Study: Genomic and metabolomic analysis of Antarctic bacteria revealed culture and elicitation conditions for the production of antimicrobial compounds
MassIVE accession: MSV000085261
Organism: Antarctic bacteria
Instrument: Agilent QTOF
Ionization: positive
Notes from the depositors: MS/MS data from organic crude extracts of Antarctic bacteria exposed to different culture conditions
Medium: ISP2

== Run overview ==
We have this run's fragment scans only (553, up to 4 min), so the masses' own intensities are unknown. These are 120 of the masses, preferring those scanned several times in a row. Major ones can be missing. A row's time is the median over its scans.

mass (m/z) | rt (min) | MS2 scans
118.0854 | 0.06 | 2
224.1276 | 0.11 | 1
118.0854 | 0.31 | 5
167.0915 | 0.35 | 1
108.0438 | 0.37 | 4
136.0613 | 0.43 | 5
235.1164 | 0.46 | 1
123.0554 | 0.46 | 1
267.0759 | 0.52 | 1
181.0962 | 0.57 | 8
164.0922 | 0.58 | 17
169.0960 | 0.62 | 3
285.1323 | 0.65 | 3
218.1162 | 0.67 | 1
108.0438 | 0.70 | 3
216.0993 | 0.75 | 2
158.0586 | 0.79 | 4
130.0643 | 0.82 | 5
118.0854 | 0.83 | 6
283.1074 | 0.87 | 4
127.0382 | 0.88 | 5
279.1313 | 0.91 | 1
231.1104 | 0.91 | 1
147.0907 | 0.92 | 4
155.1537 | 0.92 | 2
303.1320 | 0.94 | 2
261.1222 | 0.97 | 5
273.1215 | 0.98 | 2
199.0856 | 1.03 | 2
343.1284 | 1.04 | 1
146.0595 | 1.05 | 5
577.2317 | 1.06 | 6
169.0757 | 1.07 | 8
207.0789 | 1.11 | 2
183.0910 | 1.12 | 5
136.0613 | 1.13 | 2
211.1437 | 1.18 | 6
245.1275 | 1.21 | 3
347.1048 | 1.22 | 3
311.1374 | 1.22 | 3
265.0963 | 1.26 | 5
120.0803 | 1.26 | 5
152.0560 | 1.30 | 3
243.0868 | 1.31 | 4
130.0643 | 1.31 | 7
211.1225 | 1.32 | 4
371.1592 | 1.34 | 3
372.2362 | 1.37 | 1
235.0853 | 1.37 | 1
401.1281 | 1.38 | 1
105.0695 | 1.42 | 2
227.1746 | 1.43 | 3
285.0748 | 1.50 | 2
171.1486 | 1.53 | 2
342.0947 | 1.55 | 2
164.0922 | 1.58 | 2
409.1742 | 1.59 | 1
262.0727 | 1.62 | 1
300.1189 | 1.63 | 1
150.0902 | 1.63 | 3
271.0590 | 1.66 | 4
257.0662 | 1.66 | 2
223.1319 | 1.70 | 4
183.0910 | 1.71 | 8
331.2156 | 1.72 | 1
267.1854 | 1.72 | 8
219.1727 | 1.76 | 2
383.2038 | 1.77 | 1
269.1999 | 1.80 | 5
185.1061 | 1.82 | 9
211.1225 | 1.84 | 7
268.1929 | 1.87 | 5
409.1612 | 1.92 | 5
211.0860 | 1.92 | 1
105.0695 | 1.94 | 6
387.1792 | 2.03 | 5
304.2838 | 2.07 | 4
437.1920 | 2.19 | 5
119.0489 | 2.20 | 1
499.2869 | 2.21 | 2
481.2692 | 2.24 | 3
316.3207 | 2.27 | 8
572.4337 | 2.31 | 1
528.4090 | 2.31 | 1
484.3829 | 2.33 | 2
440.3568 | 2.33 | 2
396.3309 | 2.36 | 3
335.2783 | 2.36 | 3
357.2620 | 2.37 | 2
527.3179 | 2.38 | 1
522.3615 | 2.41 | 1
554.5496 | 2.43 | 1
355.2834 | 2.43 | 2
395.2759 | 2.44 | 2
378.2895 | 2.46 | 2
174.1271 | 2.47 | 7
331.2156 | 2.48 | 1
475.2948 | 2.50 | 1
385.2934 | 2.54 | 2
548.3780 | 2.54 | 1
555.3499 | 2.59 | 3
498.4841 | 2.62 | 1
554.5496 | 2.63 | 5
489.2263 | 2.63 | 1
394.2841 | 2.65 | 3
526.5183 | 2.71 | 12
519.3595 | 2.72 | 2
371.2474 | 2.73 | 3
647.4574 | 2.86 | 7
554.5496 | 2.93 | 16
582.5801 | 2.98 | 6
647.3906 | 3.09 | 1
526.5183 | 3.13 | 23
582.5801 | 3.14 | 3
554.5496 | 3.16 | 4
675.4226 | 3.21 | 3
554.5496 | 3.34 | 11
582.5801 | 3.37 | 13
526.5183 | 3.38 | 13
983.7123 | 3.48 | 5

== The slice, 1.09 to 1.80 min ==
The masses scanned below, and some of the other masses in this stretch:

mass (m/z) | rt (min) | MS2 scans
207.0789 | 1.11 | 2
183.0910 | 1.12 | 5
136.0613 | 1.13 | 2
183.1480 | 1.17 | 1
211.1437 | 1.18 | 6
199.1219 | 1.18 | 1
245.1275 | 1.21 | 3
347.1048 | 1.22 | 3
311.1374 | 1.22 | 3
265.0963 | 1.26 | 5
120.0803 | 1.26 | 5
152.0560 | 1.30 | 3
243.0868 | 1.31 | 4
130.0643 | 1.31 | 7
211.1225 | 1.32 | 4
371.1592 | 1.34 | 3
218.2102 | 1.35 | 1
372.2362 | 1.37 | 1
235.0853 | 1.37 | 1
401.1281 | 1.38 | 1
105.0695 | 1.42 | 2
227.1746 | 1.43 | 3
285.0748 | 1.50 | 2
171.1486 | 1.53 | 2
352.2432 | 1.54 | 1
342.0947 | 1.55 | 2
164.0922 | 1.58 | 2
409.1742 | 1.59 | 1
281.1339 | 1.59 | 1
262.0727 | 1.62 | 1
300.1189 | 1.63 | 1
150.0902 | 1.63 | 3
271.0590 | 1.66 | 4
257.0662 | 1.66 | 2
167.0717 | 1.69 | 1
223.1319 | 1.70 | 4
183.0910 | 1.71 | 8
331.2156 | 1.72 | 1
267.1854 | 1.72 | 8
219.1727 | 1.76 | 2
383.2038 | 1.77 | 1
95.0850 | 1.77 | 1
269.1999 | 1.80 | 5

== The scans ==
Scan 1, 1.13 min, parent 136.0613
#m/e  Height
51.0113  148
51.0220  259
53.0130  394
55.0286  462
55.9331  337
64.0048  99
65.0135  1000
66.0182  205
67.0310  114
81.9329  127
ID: Composition C5H6N5+; not identified further.
Peaks:
  m/z 53.0130 C2HN2+ (loss of C3H5N3)
  m/z 55.0286 C2H3N2+ (loss of C3H3N3)
  m/z 65.0135 C3HN2+ (loss of C2H5N3)

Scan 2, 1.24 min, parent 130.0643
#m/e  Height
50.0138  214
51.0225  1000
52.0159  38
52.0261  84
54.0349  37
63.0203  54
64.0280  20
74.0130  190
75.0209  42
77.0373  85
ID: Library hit: Quinoline; C9H7N; [M+H]+; c1ccc2ncccc2c1.
Peaks:
  m/z 51.0225 C4H3+ (loss of C5H5N)
  m/z 77.0373 C6H5+ phenyl

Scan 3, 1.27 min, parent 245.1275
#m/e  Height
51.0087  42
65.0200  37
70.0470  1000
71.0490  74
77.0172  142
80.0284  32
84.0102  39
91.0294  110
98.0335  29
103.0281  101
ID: Best ion formula, uncertain: C14H17N2O2+. A better scan would help confirm this. Some main peaks are unassigned, so the spectrum may be mixed.

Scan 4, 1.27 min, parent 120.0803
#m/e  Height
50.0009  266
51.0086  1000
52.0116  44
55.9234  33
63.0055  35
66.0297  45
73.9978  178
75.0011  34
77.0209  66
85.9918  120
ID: Composition C8H10N+; not identified further.
Peaks:
  m/z 50.0009 C3N+ (loss of C5H10)

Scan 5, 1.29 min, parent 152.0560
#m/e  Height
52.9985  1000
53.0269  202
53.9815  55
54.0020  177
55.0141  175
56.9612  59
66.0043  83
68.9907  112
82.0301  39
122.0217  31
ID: Composition C5H6N5O+; not identified further. A better scan would help confirm this. Some main peaks are unassigned, so the spectrum may be mixed.

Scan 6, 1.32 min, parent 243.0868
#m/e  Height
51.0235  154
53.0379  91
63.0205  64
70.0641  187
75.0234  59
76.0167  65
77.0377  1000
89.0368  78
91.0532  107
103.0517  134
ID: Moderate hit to lumichrome, Cc1cc2nc3[nH]c(=O)[nH]c(=O)c3nc2cc1C; C12H10N4O2 as [M+H]+. The formula is firmer than the structure.
Peaks:
  m/z 51.0235 C4H3+ (loss of C8H8N4O2)
  m/z 77.0377 C6H5+ (loss of C6H6N4O2)
  m/z 89.0368 C7H5+ (loss of C5H6N4O2)
  m/z 91.0532 C7H7+ (loss of C5H4N4O2)

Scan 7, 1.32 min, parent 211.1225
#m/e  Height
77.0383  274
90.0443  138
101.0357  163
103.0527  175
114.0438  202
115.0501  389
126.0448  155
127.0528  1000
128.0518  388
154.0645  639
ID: C14H15N2+; most likely C14H14N2 as [M+H]+. No structure assigned.
Peaks:
  m/z 77.0383 C6H5+ (loss of C8H10N2)
  m/z 103.0527 C8H7+ (loss of C6H8N2)
  m/z 127.0528 C10H7+ (loss of C4H8N2)
  m/z 154.0645 C11H8N+ (loss of C3H7N)
Candidates for C14H14N2 [M+H]+, with the chance of each:
  1-propyl-9H-pyrido[3,4-b]indole, CCCc1nccc2c1[nH]c1ccccc12, p=0.41
  something else, p=0.59

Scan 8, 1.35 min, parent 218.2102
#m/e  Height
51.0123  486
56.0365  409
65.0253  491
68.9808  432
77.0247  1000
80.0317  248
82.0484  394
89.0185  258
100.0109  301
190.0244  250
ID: Best ion formula, uncertain: C12H28NO2+. A better scan would help confirm this. Some main peaks are unassigned, so the spectrum may be mixed.

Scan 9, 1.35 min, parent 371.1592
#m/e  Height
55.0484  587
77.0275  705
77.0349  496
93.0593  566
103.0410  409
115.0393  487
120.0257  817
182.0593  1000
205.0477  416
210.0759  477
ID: Formula: undetermined. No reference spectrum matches.

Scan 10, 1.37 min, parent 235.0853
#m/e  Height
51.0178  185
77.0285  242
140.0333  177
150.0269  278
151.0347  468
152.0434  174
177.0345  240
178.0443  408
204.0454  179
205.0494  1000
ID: Composition C15H11N2O+; not identified further. A better scan would help confirm this. Some main peaks are unassigned, so the spectrum may be mixed.

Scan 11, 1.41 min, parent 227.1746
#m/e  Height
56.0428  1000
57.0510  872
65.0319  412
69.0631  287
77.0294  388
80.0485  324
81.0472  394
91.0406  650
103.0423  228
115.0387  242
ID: Best ion formula, uncertain: C12H23N2O2+. A better scan would help confirm this. Some main peaks are unassigned, so the spectrum may be mixed.

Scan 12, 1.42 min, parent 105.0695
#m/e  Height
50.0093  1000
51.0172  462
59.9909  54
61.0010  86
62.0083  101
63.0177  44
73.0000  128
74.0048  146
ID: Composition C8H9+; not identified further. Some main peaks are unassigned, so the spectrum may be mixed.

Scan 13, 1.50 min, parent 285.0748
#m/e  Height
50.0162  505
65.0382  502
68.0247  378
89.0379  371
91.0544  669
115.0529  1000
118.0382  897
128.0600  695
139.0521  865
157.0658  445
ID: C16H13O5+; most likely C16H12O5 as [M+H]+. No structure assigned.
Peaks:
  m/z 65.0382 C5H5+
  m/z 89.0379 C7H5+ (loss of C9H8O5)
  m/z 91.0544 C7H7+ (loss of C9H6O5)
  m/z 115.0529 C9H7+ (loss of C7H6O5)
  m/z 139.0521 C11H7+ (loss of C5H6O5)
  m/z 157.0658 C11H9O+ (loss of C5H4O4)
Candidates for C16H12O5 [M+H]+, with the chance of each:
  Glycitein, COc1cc2c(=O)c(-c3ccc(O)cc3)coc2cc1O, p=0.26
  something else, p=0.74

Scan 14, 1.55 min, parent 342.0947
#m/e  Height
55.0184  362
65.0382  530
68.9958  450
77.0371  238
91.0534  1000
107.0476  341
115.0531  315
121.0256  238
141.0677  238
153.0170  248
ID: Best ion formula, uncertain: C18H16NO6+.
Peaks:
  m/z 55.0184 C3H3O+
  m/z 65.0382 C5H5+
  m/z 68.9958 C3HO2+
  m/z 77.0371 C6H5+
  m/z 91.0534 C7H7+
  m/z 107.0476 C7H7O+
  m/z 115.0531 C9H7+
  m/z 153.0170 C7H5O4+ (loss of C11H11NO2)

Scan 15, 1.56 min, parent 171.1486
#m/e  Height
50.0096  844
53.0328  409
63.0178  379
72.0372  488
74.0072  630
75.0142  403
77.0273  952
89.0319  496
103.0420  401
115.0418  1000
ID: Best ion formula, uncertain: C9H19N2O+. A better scan would help confirm this. Some main peaks are unassigned, so the spectrum may be mixed.

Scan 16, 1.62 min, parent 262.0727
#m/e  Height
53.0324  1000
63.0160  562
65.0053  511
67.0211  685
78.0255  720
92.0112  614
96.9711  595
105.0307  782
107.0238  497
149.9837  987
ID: Formula: undetermined. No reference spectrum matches.

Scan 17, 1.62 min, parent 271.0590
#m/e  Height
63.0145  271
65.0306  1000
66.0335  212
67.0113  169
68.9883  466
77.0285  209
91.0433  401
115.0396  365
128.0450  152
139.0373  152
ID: Composition C15H11O5+; not identified further. A better scan would help confirm this. Some main peaks are unassigned, so the spectrum may be mixed.

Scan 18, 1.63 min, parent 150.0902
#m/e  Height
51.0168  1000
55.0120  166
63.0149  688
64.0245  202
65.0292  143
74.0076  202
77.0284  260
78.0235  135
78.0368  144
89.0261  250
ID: Best ion formula, uncertain: C9H12NO+. A better scan would help confirm this. Some main peaks are unassigned, so the spectrum may be mixed.

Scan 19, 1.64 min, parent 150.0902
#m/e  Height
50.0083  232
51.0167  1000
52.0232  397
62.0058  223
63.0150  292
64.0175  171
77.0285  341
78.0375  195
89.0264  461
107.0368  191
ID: Best ion formula, uncertain: C9H12NO+. A better scan would help confirm this. Some main peaks are unassigned, so the spectrum may be mixed.

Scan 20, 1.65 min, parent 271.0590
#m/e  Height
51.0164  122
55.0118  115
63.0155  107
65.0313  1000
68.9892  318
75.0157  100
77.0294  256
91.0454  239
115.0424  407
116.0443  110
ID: Composition C15H11O5+; not identified further. A better scan would help confirm this. Some main peaks are unassigned, so the spectrum may be mixed.

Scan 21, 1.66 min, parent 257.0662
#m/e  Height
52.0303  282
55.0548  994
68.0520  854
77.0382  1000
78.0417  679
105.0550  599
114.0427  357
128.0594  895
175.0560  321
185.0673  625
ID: Best ion formula, uncertain: C15H10N2NaO+. Another ion of the same compound would help confirm this.

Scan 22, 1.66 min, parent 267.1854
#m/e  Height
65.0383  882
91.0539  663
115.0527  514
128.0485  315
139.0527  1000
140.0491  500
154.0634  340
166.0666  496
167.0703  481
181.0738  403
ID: C18H23N2+; most likely C18H22N2 as [M+H]+. No structure assigned. A better scan would help confirm this.
Peaks:
  m/z 65.0383 C5H5+
  m/z 91.0539 C7H7+ (loss of C11H16N2)
  m/z 115.0527 C9H7+ (loss of C9H16N2)
  m/z 128.0485 C9H6N+ (loss of C9H17N)
  m/z 139.0527 C11H7+ (loss of C7H16N2)
  m/z 140.0491 C10H6N+ (loss of C8H17N)
  m/z 154.0634 C11H8N+ (loss of C7H15N)
  m/z 181.0738 C12H9N2+ (loss of C6H14)

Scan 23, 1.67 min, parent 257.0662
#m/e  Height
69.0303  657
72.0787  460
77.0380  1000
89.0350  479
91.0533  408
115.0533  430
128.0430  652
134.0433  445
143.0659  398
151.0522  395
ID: Best ion formula, uncertain: C15H10N2NaO+. Another ion of the same compound would help confirm this.

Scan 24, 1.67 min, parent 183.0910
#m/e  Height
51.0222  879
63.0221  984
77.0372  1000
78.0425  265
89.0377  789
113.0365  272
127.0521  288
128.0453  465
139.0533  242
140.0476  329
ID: C12H11N2+; most likely C12H10N2 as [M+H]+. No structure assigned.
Peaks:
  m/z 51.0222 C4H3+ (loss of C8H8N2)
  m/z 63.0221 C5H3+ (loss of C7H8N2)
  m/z 77.0372 C6H5+ (loss of C6H6N2)
  m/z 89.0377 C7H5+ (loss of C5H6N2)
  m/z 139.0533 C11H7+ (loss of CH4N2)
  m/z 140.0476 C10H6N+ (loss of C2H5N)
Candidates for C12H10N2 [M+H]+, with the chance of each:
  5,10-dihydrophenazine, c1ccc2c(c1)Nc1ccccc1N2, p=0.07
  9H-carbazol-3-amine, Nc1ccc2[nH]c3ccccc3c2c1, p=0.05
  something else, p=0.88

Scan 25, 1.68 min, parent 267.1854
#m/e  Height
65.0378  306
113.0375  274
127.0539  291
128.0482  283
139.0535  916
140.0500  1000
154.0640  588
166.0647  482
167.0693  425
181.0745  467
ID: Likely calcium adduct ion: CaC14H29NO+.

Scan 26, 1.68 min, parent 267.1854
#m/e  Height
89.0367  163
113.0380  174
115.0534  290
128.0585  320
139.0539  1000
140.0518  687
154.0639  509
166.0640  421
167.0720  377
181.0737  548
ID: Likely calcium adduct ion: CaC14H29NO+.

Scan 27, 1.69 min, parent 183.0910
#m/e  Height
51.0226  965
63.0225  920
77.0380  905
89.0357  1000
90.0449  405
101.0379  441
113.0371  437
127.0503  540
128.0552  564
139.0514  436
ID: C12H11N2+; most likely C12H10N2 as [M+H]+. No structure assigned.
Peaks:
  m/z 51.0226 C4H3+ (loss of C8H8N2)
  m/z 63.0225 C5H3+ (loss of C7H8N2)
  m/z 77.0380 C6H5+ (loss of C6H6N2)
  m/z 101.0379 C8H5+ (loss of C4H6N2)
  m/z 113.0371 C9H5+ (loss of C3H6N2)
Candidates for C12H10N2 [M+H]+, with the chance of each:
  5,10-dihydrophenazine, c1ccc2c(c1)Nc1ccccc1N2, p=0.07
  9H-carbazol-3-amine, Nc1ccc2[nH]c3ccccc3c2c1, p=0.05
  something else, p=0.88

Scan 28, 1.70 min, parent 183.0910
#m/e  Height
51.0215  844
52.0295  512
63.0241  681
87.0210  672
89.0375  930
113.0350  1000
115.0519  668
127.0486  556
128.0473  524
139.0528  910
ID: C12H11N2+; most likely C12H10N2 as [M+H]+. No structure assigned.
Peaks:
  m/z 51.0215 C4H3+ (loss of C8H8N2)
  m/z 63.0241 C5H3+ (loss of C7H8N2)
  m/z 89.0375 C7H5+ (loss of C5H6N2)
  m/z 139.0528 C11H7+ (loss of CH4N2)
Candidates for C12H10N2 [M+H]+, with the chance of each:
  5,10-dihydrophenazine, c1ccc2c(c1)Nc1ccccc1N2, p=0.07
  9H-carbazol-3-amine, Nc1ccc2[nH]c3ccccc3c2c1, p=0.05
  something else, p=0.88

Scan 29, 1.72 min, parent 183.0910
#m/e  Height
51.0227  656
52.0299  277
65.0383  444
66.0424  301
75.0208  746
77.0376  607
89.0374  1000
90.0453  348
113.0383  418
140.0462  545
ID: C12H11N2+; most likely C12H10N2 as [M+H]+. No structure assigned. A better scan would help confirm this.
Peaks:
  m/z 51.0227 C4H3+ (loss of C8H8N2)
  m/z 65.0383 C5H5+ (loss of C7H6N2)
  m/z 77.0376 C6H5+ (loss of C6H6N2)
  m/z 89.0374 C7H5+ (loss of C5H6N2)
  m/z 113.0383 C9H5+ (loss of C3H6N2)
Candidates for C12H10N2 [M+H]+, with the chance of each:
  5,10-dihydrophenazine, c1ccc2c(c1)Nc1ccccc1N2, p=0.07
  9H-carbazol-3-amine, Nc1ccc2[nH]c3ccccc3c2c1, p=0.05
  something else, p=0.88

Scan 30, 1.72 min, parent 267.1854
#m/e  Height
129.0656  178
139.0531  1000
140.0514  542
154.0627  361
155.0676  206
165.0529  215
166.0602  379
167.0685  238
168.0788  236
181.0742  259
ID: Likely calcium adduct ion: CaC14H29NO+.

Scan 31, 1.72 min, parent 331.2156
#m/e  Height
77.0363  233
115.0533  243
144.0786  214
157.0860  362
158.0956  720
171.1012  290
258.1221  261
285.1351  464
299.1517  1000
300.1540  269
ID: Best ion formula, uncertain: C23H27N2+. A better scan would help confirm this. Some main peaks are unassigned, so the spectrum may be mixed.

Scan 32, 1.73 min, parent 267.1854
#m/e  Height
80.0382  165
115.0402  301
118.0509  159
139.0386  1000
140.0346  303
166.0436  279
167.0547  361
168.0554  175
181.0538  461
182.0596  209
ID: Best ion formula, uncertain: C18H23N2+. A better scan would help confirm this. Some main peaks are unassigned, so the spectrum may be mixed.

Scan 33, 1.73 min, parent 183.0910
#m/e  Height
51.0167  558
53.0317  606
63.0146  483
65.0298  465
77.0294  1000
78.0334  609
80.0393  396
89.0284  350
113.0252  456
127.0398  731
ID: Composition C12H11N2+; not identified further. A better scan would help confirm this. Some main peaks are unassigned, so the spectrum may be mixed.

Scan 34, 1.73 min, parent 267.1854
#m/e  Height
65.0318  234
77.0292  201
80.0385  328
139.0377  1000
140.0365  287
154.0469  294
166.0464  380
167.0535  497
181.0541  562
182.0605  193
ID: Best ion formula, uncertain: C18H23N2+. A better scan would help confirm this. Some main peaks are unassigned, so the spectrum may be mixed.

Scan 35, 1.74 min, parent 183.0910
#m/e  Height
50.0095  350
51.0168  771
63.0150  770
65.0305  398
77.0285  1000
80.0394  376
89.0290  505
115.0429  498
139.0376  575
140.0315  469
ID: Composition C12H11N2+; not identified further. A better scan would help confirm this. Some main peaks are unassigned, so the spectrum may be mixed.

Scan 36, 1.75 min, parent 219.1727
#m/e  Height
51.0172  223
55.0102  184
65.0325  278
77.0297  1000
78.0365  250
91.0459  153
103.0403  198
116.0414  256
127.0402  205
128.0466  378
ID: Best ion formula, uncertain: C15H23O+. A better scan would help confirm this. Some main peaks are unassigned, so the spectrum may be mixed.

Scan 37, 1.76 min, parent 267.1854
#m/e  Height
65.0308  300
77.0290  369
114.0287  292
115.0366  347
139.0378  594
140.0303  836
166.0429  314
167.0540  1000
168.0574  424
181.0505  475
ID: Best ion formula, uncertain: C18H23N2+. A better scan would help confirm this. Some main peaks are unassigned, so the spectrum may be mixed.

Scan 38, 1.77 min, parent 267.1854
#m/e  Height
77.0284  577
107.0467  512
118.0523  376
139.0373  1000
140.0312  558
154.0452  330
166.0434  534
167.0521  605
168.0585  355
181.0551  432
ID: Best ion formula, uncertain: C18H23N2+. A better scan would help confirm this. Some main peaks are unassigned, so the spectrum may be mixed.

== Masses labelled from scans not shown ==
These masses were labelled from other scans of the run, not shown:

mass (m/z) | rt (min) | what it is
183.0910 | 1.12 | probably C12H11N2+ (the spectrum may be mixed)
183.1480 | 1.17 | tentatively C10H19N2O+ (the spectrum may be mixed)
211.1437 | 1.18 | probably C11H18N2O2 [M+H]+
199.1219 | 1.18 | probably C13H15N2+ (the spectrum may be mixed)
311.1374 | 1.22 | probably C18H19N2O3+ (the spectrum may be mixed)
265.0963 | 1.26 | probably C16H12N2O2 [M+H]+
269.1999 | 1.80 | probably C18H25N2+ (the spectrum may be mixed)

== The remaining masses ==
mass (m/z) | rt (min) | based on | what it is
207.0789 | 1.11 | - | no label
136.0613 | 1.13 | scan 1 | C5H6N5+
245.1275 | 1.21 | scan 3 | tentatively C14H17N2O2+ (the spectrum may be mixed)
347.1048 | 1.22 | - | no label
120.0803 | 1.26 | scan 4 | C8H10N+
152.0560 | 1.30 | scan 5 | probably C5H6N5O+ (the spectrum may be mixed)
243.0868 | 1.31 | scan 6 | tentatively lumichrome or an isomer, C12H10N4O2 [M+H]+
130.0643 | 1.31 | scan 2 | putatively Quinoline, C9H7N [M+H]+
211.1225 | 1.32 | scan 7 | probably C14H14N2 [M+H]+
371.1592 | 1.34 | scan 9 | no label
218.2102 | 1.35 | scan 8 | tentatively C12H28NO2+ (the spectrum may be mixed)
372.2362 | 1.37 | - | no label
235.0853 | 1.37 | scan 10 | probably C15H11N2O+ (the spectrum may be mixed)
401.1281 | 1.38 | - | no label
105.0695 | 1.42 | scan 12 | probably C8H9+ (the spectrum may be mixed)
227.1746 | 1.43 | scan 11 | tentatively C12H23N2O2+ (the spectrum may be mixed)
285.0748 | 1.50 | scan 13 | probably C16H12O5 [M+H]+
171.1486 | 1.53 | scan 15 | tentatively C9H19N2O+ (the spectrum may be mixed)
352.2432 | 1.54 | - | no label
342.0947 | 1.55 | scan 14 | tentatively C18H16NO6+
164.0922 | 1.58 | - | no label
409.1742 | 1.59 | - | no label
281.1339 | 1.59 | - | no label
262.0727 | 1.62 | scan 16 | no label
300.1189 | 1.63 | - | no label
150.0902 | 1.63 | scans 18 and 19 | tentatively C9H12NO+ (the spectrum may be mixed)
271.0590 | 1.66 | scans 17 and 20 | probably C15H11O5+ (the spectrum may be mixed)
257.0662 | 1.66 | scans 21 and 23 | tentatively C15H10N2NaO+
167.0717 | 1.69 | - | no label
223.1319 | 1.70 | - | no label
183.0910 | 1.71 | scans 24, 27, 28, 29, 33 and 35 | probably C12H10N2 [M+H]+
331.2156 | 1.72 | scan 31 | tentatively C23H27N2+ (the spectrum may be mixed)
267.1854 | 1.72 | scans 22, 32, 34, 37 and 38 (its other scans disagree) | probably C18H22N2 [M+H]+
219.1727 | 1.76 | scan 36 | tentatively C15H23O+ (the spectrum may be mixed)
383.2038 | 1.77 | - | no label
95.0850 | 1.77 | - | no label